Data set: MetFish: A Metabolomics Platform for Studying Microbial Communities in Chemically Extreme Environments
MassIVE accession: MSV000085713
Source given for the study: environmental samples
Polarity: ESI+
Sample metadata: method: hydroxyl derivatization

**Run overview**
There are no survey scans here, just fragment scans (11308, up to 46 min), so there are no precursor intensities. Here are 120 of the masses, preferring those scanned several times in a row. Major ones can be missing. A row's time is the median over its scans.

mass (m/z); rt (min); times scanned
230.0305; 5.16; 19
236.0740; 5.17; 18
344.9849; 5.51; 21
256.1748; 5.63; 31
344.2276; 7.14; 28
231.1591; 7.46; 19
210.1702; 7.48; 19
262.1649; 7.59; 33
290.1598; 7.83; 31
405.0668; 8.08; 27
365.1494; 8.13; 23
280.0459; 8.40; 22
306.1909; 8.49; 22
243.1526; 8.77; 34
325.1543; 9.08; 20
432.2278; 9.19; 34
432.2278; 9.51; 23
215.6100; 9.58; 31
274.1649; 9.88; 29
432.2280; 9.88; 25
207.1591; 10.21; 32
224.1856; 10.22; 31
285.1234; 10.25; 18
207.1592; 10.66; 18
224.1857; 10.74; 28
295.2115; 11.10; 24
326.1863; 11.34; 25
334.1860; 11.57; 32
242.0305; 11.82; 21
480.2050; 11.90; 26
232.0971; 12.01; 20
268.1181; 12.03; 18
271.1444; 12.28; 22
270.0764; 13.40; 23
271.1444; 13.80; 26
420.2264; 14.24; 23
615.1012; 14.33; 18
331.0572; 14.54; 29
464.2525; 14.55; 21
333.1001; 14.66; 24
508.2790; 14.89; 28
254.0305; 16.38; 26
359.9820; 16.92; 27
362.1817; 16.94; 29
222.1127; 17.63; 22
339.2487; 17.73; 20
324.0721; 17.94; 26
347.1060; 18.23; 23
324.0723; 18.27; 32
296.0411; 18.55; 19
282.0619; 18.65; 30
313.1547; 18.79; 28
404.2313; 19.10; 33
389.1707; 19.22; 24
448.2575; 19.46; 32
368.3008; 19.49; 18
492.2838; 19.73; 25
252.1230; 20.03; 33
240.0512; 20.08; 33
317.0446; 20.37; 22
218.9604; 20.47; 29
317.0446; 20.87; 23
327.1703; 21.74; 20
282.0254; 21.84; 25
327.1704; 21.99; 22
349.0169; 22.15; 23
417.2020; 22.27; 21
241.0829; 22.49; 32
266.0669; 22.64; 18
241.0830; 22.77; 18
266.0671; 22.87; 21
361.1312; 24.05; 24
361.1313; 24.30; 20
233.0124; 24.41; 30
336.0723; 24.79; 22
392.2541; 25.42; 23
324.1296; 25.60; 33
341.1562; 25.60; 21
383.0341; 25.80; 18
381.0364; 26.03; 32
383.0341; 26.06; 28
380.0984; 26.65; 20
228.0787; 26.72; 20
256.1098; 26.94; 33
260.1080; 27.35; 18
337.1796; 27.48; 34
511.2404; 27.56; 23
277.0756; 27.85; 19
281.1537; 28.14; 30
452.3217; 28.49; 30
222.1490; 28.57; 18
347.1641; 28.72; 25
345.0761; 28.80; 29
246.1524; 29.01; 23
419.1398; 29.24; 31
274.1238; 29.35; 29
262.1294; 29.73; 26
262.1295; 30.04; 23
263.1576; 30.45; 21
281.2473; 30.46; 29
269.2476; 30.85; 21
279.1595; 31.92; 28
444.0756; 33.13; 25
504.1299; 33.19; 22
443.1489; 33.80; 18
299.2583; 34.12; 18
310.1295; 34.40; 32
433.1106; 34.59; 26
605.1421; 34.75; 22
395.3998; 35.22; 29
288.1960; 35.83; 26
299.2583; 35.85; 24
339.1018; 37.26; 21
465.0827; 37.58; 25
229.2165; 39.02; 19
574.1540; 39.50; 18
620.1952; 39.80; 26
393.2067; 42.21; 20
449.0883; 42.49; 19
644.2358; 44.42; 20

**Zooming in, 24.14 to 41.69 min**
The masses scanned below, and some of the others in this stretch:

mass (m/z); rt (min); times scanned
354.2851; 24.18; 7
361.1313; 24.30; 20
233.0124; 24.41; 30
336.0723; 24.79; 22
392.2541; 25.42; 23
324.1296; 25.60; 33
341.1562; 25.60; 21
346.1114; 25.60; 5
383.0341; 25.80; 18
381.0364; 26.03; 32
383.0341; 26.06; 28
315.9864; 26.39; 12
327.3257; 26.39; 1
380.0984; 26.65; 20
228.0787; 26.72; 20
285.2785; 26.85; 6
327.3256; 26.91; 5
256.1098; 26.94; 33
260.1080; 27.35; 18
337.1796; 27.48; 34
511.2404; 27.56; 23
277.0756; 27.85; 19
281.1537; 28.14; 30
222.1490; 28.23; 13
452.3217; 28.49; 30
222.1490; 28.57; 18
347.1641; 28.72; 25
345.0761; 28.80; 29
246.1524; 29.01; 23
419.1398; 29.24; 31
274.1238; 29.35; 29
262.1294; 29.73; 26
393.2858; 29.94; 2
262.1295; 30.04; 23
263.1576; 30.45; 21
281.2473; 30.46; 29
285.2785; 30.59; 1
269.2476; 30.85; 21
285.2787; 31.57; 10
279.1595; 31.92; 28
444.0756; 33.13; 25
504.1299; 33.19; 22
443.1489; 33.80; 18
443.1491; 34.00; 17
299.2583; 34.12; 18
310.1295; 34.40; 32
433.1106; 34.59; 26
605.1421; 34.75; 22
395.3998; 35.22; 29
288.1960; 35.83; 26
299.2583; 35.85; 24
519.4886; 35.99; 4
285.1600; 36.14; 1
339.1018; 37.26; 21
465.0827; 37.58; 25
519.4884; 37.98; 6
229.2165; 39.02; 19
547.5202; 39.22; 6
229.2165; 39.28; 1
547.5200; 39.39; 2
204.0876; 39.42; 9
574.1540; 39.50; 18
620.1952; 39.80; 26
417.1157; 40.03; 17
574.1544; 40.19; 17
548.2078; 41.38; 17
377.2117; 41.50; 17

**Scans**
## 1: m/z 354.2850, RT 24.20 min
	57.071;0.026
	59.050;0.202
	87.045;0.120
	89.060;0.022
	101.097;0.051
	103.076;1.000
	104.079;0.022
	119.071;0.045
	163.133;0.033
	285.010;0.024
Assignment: C17H40NO6+; most likely C17H36O6 as [M+NH4]+. No structure assigned. Likely class: Organooxygen compounds.
Chance of each structure for C17H36O6 [M+NH4]+:
25% CCCCOCCOCCOCOCCOCCOCCCC
75% something else
Assigned peaks:
59.050 C3H7O+
87.045 C4H7O2+
101.097 C6H13O+
103.076 C5H11O2+
119.071 C5H11O3+

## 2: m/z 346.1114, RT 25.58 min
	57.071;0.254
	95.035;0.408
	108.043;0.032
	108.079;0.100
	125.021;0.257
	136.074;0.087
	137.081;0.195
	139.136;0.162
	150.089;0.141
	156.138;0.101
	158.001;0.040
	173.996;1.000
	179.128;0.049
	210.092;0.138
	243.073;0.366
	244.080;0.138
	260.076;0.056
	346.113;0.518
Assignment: Ranked ion formulas (unconfirmed): C18H20NO4S+ 0.22. Fragments with one fitting formula: 137.081 C5H13O4+.

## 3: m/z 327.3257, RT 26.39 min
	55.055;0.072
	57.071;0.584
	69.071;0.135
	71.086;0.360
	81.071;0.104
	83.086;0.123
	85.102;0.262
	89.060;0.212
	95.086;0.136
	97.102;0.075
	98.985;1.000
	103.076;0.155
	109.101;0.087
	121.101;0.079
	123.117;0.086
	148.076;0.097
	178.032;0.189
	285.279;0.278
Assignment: C21H43O2+; most likely C21H42O2 as [M+H]+. No structure assigned.
Assigned peaks:
55.055 C4H7+
57.071 C4H9+
69.071 C5H9+
71.086 C5H11+
81.071 C6H9+
83.086 C6H11+
85.102 C6H13+
95.086 C7H11+
97.102 C7H13+
103.076 C5H11O2+
109.101 C8H13+
121.101 C9H13+
123.117 C9H15+

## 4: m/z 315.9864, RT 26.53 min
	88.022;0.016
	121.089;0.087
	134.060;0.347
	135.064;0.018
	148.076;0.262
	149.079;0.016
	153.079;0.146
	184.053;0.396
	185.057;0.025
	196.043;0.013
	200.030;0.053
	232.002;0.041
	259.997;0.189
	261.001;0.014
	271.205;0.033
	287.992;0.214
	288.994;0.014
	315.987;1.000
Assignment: Ranked ion formulas (unconfirmed): C12H11ClNO3S2+ 0.12. Neutral losses: CO to 287.992.

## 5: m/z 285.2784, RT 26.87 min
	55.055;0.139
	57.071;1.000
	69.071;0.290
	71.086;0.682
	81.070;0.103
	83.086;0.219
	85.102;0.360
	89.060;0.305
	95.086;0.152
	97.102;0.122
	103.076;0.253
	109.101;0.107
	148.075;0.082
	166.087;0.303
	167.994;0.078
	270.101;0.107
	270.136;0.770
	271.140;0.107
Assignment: Likely stearic acid, CCCCCCCCCCCCCCCCCC(=O)O or a close isomer (C18H36O2, [M+H]+). Likely class: Fatty Acyls.
Chance of each structure for C18H36O2 [M+H]+:
50% stearic acid, CCCCCCCCCCCCCCCCCC(=O)O
6% ethyl hexadecanoate, CCCCCCCCCCCCCCCC(=O)OCC
44% something else
Assigned peaks:
55.055 C4H7+
57.071 C4H9+
69.071 C5H9+
71.086 C5H11+
81.070 C6H9+
83.086 C6H11+
85.102 C6H13+
95.086 C7H11+
97.102 C7H13+
103.076 C5H11O2+
109.101 C8H13+

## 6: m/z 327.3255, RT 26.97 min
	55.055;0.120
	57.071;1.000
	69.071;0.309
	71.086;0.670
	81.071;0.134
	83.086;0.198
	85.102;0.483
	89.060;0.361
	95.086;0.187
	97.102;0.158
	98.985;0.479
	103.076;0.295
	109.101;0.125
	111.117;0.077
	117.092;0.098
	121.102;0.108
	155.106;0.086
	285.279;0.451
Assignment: C21H43O2+; most likely C21H42O2 as [M+H]+. No structure assigned. Likely class: Fatty Acyls.
Assigned peaks:
55.055 C4H7+
57.071 C4H9+
69.071 C5H9+
71.086 C5H11+
81.071 C6H9+
83.086 C6H11+
85.102 C6H13+
95.086 C7H11+
97.102 C7H13+
103.076 C5H11O2+
109.101 C8H13+
111.117 C8H15+
117.092 C6H13O2+
121.102 C9H13+

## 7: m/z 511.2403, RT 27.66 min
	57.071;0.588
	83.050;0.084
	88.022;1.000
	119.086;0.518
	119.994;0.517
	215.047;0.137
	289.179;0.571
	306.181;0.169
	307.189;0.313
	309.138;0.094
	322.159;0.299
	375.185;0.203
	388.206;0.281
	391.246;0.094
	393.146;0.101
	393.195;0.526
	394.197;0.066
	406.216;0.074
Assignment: Fragments with one fitting formula: 119.086 C9H11+, 83.050 C5H7O+.

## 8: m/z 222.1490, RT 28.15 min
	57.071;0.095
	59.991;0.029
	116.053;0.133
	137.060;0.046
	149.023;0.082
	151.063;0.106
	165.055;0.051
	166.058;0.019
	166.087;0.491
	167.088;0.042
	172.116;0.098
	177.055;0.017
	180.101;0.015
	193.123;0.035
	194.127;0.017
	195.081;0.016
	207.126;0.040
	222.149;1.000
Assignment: Best ion formula, uncertain: C13H20NO2+. A better scan would help confirm this.
Assigned peaks:
57.071 C4H9+
137.060 C8H9O2+ loss of C5H11N
151.063 C8H9NO2+•
166.087 C9H12NO2+ loss of C4H8
193.123 C12H17O2+ loss of CH3N
222.149 C13H20NO2+ (precursor)

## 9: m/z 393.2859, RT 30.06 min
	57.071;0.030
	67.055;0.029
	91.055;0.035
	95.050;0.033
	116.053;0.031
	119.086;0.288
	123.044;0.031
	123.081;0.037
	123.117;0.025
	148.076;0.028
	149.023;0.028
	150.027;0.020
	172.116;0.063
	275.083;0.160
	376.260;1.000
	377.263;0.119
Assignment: Best ion formula, uncertain: C21H37N4O3+.

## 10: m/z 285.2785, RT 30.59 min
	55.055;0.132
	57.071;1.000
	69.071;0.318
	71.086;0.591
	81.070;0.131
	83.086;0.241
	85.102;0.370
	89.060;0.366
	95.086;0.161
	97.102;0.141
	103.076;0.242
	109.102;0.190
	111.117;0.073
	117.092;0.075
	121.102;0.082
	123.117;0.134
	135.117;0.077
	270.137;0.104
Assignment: Tentatively the lipid FA 16:0 ethyl ester (C18H36O2, [M+H]+).
Assigned peaks:
55.055 C4H7+
57.071 C4H9+
69.071 C5H9+
71.086 C5H11+
81.070 C6H9+
83.086 C6H11+
85.102 C6H13+
95.086 C7H11+
97.102 C7H13+
103.076 C5H11O2+
109.102 C8H13+
111.117 C8H15+
117.092 C6H13O2+
121.102 C9H13+
123.117 C9H15+
135.117 C10H15+

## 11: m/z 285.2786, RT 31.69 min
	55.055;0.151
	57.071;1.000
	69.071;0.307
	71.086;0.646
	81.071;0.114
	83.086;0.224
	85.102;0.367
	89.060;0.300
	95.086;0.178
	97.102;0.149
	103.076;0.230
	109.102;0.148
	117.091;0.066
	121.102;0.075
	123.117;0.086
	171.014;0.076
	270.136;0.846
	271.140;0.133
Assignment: Tentatively stearic acid, CCCCCCCCCCCCCCCCCC(=O)O or a related isomer (C18H36O2, [M+H]+). Likely class: Fatty Acyls.
Assigned peaks:
55.055 C4H7+
57.071 C4H9+
69.071 C5H9+
71.086 C5H11+
81.071 C6H9+
83.086 C6H11+
85.102 C6H13+
95.086 C7H11+
97.102 C7H13+
103.076 C5H11O2+
109.102 C8H13+
117.091 C6H13O2+
121.102 C9H13+
123.117 C9H15+

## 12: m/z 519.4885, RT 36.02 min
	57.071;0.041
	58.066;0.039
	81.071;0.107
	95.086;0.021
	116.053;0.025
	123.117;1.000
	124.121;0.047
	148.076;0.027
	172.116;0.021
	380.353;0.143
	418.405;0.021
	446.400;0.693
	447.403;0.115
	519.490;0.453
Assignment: C33H63N2O2+; most likely C33H62N2O2 as [M+H]+. No structure assigned.
Chance of each structure for C33H62N2O2 [M+H]+:
19% CCCCCCCCCCCCCCCCCCCCC1CC(=O)N(C2CC(C)(C)NC(C)(C)C2)C1=O (in silico)
81% something else
Assigned peaks:
57.071 C4H9+
81.071 C6H9+
123.117 C9H15+
380.353 C24H46NO2+
446.400 C29H52NO2+ loss of C4H11N
519.490 C33H63N2O2+ (precursor)

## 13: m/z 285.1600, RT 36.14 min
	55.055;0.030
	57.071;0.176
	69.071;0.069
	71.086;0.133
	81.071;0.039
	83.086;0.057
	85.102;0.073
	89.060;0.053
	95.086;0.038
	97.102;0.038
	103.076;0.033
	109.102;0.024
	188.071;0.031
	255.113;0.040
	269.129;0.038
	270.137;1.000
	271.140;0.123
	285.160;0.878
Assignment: The ion is C17H21N2O2+.

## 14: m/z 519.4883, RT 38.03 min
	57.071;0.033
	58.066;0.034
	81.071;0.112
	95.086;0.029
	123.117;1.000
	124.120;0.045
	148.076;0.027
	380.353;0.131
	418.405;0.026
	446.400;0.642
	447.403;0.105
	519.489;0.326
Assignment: C33H63N2O2+; most likely C33H62N2O2 as [M+H]+. No structure assigned.
Chance of each structure for C33H62N2O2 [M+H]+:
19% CCCCCCCCCCCCCCCCCCCCC1CC(=O)N(C2CC(C)(C)NC(C)(C)C2)C1=O (in silico)
81% something else
Assigned peaks:
81.071 C6H9+
123.117 C9H15+
380.353 C24H46NO2+
446.400 C29H52NO2+ loss of C4H11N
519.489 C33H63N2O2+ (precursor)

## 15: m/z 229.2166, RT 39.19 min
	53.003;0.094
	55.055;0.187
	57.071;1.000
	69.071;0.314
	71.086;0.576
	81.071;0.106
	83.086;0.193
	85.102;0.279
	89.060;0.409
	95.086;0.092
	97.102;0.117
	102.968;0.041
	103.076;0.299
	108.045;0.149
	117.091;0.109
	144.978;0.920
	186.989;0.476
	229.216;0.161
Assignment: C14H29O2+; most likely C14H28O2 as [M+H]+. No structure assigned. Likely class: Fatty Acyls.
Chance of each structure for C14H28O2 [M+H]+:
29% Myristic acid, CCCCCCCCCCCCCC(=O)O
5% 7,11-dimethyldodecanoic acid, CC(C)CCCC(C)CCCCCC(=O)O
66% something else
Assigned peaks:
55.055 C4H7+
57.071 C4H9+
69.071 C5H9+
71.086 C5H11+
81.071 C6H9+
83.086 C6H11+
85.102 C6H13+
95.086 C7H11+
97.102 C7H13+
103.076 C5H11O2+
117.091 C6H13O2+
229.216 C14H29O2+ (precursor)

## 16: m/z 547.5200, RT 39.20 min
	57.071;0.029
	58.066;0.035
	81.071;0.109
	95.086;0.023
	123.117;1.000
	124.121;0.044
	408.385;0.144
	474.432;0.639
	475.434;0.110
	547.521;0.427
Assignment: The ion is C35H67N2O2+.
Assigned peaks:
81.071 C6H9+
123.117 C9H15+
408.385 C26H50NO2+
474.432 C31H56NO2+ loss of C4H11N
547.521 C35H67N2O2+ (precursor)

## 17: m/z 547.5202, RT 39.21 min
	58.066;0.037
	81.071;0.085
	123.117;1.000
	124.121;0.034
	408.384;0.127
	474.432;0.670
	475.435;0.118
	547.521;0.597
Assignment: The ion is C35H67N2O2+.
Assigned peaks:
81.071 C6H9+
123.117 C9H15+
408.384 C26H50NO2+
474.432 C31H56NO2+ loss of C4H11N
547.521 C35H67N2O2+ (precursor)

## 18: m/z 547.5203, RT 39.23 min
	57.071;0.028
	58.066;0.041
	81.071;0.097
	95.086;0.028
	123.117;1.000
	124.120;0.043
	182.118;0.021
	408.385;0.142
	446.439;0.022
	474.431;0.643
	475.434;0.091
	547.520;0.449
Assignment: The ion is C35H67N2O2+.
Assigned peaks:
58.066 C3H8N+
81.071 C6H9+
123.117 C9H15+
408.385 C26H50NO2+
474.431 C31H56NO2+ loss of C4H11N
547.520 C35H67N2O2+ (precursor)

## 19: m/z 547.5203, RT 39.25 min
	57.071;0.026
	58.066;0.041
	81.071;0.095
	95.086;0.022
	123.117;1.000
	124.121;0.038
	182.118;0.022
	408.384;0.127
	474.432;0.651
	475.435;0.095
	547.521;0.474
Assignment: The ion is C35H67N2O2+.
Assigned peaks:
58.066 C3H8N+
81.071 C6H9+
123.117 C9H15+
408.384 C26H50NO2+
474.432 C31H56NO2+ loss of C4H11N
547.521 C35H67N2O2+ (precursor)

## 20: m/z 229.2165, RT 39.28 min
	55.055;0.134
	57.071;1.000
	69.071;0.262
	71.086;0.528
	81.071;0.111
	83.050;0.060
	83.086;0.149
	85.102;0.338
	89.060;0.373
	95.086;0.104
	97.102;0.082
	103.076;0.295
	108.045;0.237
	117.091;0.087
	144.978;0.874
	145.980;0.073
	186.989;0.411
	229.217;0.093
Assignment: C14H29O2+; most likely C14H28O2 as [M+H]+. No structure assigned. Likely class: Fatty Acyls.
Chance of each structure for C14H28O2 [M+H]+:
29% Myristic acid, CCCCCCCCCCCCCC(=O)O
5% 7,11-dimethyldodecanoic acid, CC(C)CCCC(C)CCCCCC(=O)O
66% something else
Assigned peaks:
55.055 C4H7+
57.071 C4H9+
69.071 C5H9+
71.086 C5H11+
81.071 C6H9+
83.050 C5H7O+
83.086 C6H11+
85.102 C6H13+
95.086 C7H11+
97.102 C7H13+
103.076 C5H11O2+
117.091 C6H13O2+
229.217 C14H29O2+ (precursor)

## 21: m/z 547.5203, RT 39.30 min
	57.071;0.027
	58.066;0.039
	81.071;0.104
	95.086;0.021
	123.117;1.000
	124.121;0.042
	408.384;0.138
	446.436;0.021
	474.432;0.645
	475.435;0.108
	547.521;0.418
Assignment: C35H67N2O2+; most likely C35H66N2O2 as [M+H]+. No structure assigned.
Chance of each structure for C35H66N2O2 [M+H]+:
18% CCCCCCCCCCCCCCCCCCCCCCC1CC(=O)N(C2CC(C)(C)NC(C)(C)C2)C1=O (in silico)
5% CCCCCCCCCCCCCCCCC(C)C(C)CC1C(=O)N(C2CC(C)(C)NC(C)(C)C2)C(=O)C1C
4% CCCCCCCCCCCCCCCCCCC(C)CC1C(=O)N(C2CC(C)(C)NC(C)(C)C2)C(=O)C1C
73% something else
Assigned peaks:
81.071 C6H9+
123.117 C9H15+
474.432 C31H56NO2+ loss of C4H11N
547.521 C35H67N2O2+ (precursor)

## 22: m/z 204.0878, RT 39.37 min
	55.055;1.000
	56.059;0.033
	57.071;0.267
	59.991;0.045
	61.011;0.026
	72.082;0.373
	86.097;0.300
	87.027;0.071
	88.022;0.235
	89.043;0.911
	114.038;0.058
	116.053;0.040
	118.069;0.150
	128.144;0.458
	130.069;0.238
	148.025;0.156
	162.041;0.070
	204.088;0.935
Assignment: The ion is C9H18NS2+.
Assigned peaks:
55.055 C4H7+
57.071 C4H9+
59.991 CH2NS+
72.082 C4H10N+
86.097 C5H12N+
87.027 C4H7S+
88.022 C3H6NS+
89.043 C4H9S+
114.038 C5H8NS+ loss of C4H10S
116.053 C5H10NS+ loss of C4H8S
118.069 C5H12NS+ loss of C4H6S
128.144 C8H18N+ loss of CS2
130.069 C6H12NS+ loss of C3H6S
148.025 C5H10NS2+ loss of C4H8
162.041 C6H12NS2+ loss of C3H6
204.088 C9H18NS2+ (precursor)

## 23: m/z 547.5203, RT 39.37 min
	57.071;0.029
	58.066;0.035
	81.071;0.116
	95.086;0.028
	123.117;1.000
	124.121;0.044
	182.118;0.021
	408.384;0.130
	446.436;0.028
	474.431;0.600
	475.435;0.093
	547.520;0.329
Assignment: C35H67N2O2+; most likely C35H66N2O2 as [M+H]+. No structure assigned.
Chance of each structure for C35H66N2O2 [M+H]+:
18% CCCCCCCCCCCCCCCCCCCCCCC1CC(=O)N(C2CC(C)(C)NC(C)(C)C2)C1=O (in silico)
5% CCCCCCCCCCCCCCCCC(C)C(C)CC1C(=O)N(C2CC(C)(C)NC(C)(C)C2)C(=O)C1C
4% CCCCCCCCCCCCCCCCCCC(C)CC1C(=O)N(C2CC(C)(C)NC(C)(C)C2)C(=O)C1C
73% something else
Assigned peaks:
81.071 C6H9+
123.117 C9H15+
474.431 C31H56NO2+ loss of C4H11N
547.520 C35H67N2O2+ (precursor)

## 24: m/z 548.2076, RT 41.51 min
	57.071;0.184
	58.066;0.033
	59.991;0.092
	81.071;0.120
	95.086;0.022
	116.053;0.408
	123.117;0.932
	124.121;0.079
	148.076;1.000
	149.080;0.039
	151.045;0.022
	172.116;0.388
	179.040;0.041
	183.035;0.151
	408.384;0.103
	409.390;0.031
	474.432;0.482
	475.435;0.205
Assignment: Fragments with one fitting formula: 148.076 C9H10NO+, 123.117 C9H15+, 81.071 C6H9+.

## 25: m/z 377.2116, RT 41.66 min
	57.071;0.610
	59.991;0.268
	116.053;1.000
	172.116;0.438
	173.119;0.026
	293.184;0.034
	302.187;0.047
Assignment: Best ion formula, uncertain: C18H37N2S3+.
Assigned peaks:
57.071 C4H9+
59.991 CH2NS+
116.053 C5H10NS+
172.116 C9H18NS+

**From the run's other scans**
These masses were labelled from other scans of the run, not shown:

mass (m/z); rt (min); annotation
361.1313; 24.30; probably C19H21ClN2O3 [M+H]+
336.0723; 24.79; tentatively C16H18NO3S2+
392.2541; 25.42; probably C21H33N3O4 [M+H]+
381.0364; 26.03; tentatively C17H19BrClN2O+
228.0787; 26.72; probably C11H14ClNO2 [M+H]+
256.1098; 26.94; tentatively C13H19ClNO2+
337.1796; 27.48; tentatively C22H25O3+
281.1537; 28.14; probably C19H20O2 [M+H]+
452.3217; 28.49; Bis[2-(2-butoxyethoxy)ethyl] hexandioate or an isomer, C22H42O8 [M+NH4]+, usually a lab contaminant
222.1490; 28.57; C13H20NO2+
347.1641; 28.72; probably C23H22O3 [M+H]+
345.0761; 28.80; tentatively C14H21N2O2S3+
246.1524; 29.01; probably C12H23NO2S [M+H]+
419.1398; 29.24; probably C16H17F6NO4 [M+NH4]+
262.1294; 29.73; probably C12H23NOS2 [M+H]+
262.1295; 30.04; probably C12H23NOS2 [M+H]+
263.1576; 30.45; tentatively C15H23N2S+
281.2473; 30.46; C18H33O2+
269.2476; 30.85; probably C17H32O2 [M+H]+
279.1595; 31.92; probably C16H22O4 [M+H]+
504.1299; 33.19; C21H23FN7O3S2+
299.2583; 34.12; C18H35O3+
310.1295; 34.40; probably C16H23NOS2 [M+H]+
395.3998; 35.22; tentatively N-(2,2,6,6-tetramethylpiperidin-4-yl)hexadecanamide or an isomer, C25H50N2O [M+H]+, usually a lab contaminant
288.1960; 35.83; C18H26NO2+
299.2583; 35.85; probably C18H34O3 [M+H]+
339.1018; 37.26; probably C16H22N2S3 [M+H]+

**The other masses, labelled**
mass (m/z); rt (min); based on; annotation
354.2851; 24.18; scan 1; probably C17H36O6 [M+NH4]+
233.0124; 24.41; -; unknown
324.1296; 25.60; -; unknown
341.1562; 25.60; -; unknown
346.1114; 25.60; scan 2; unknown
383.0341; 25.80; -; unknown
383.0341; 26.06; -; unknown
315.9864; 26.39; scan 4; unknown
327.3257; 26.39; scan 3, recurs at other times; probably C21H42O2 [M+H]+ (perhaps background, or a peak's tail)
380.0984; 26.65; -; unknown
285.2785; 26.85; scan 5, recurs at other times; likely stearic acid or an isomer, C18H36O2 [M+H]+ (perhaps background, or a peak's tail)
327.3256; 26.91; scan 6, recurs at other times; probably C21H42O2 [M+H]+ (perhaps background, or a peak's tail)
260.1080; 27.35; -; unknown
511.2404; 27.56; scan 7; unknown
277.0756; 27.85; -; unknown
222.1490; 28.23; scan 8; tentatively C13H20NO2+
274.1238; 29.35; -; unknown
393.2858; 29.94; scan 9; tentatively C21H37N4O3+
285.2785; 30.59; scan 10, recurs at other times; tentatively FA 16:0 ethyl ester, C18H36O2 [M+H]+ (perhaps background, or a peak's tail)
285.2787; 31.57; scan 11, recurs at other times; tentatively stearic acid or an isomer, C18H36O2 [M+H]+ (perhaps background, or a peak's tail)
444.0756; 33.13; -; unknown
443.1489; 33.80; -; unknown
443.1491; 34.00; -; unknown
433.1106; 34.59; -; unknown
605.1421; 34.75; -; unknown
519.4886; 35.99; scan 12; probably C33H62N2O2 [M+H]+
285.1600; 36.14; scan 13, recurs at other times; probably C17H21N2O2+ (perhaps background, or a peak's tail)
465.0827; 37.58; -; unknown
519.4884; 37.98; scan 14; probably C33H62N2O2 [M+H]+
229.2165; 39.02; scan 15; probably C14H28O2 [M+H]+
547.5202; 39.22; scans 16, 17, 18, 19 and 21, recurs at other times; probably C35H66N2O2 [M+H]+ (perhaps background, or a peak's tail)
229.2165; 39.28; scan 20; probably C14H28O2 [M+H]+
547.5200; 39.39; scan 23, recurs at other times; probably C35H66N2O2 [M+H]+ (perhaps background, or a peak's tail)
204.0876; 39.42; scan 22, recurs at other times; C9H18NS2+ (perhaps background, or a peak's tail)
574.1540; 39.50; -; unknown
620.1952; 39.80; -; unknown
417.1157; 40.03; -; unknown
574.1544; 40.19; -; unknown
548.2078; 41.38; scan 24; unknown
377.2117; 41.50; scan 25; tentatively C18H37N2S3+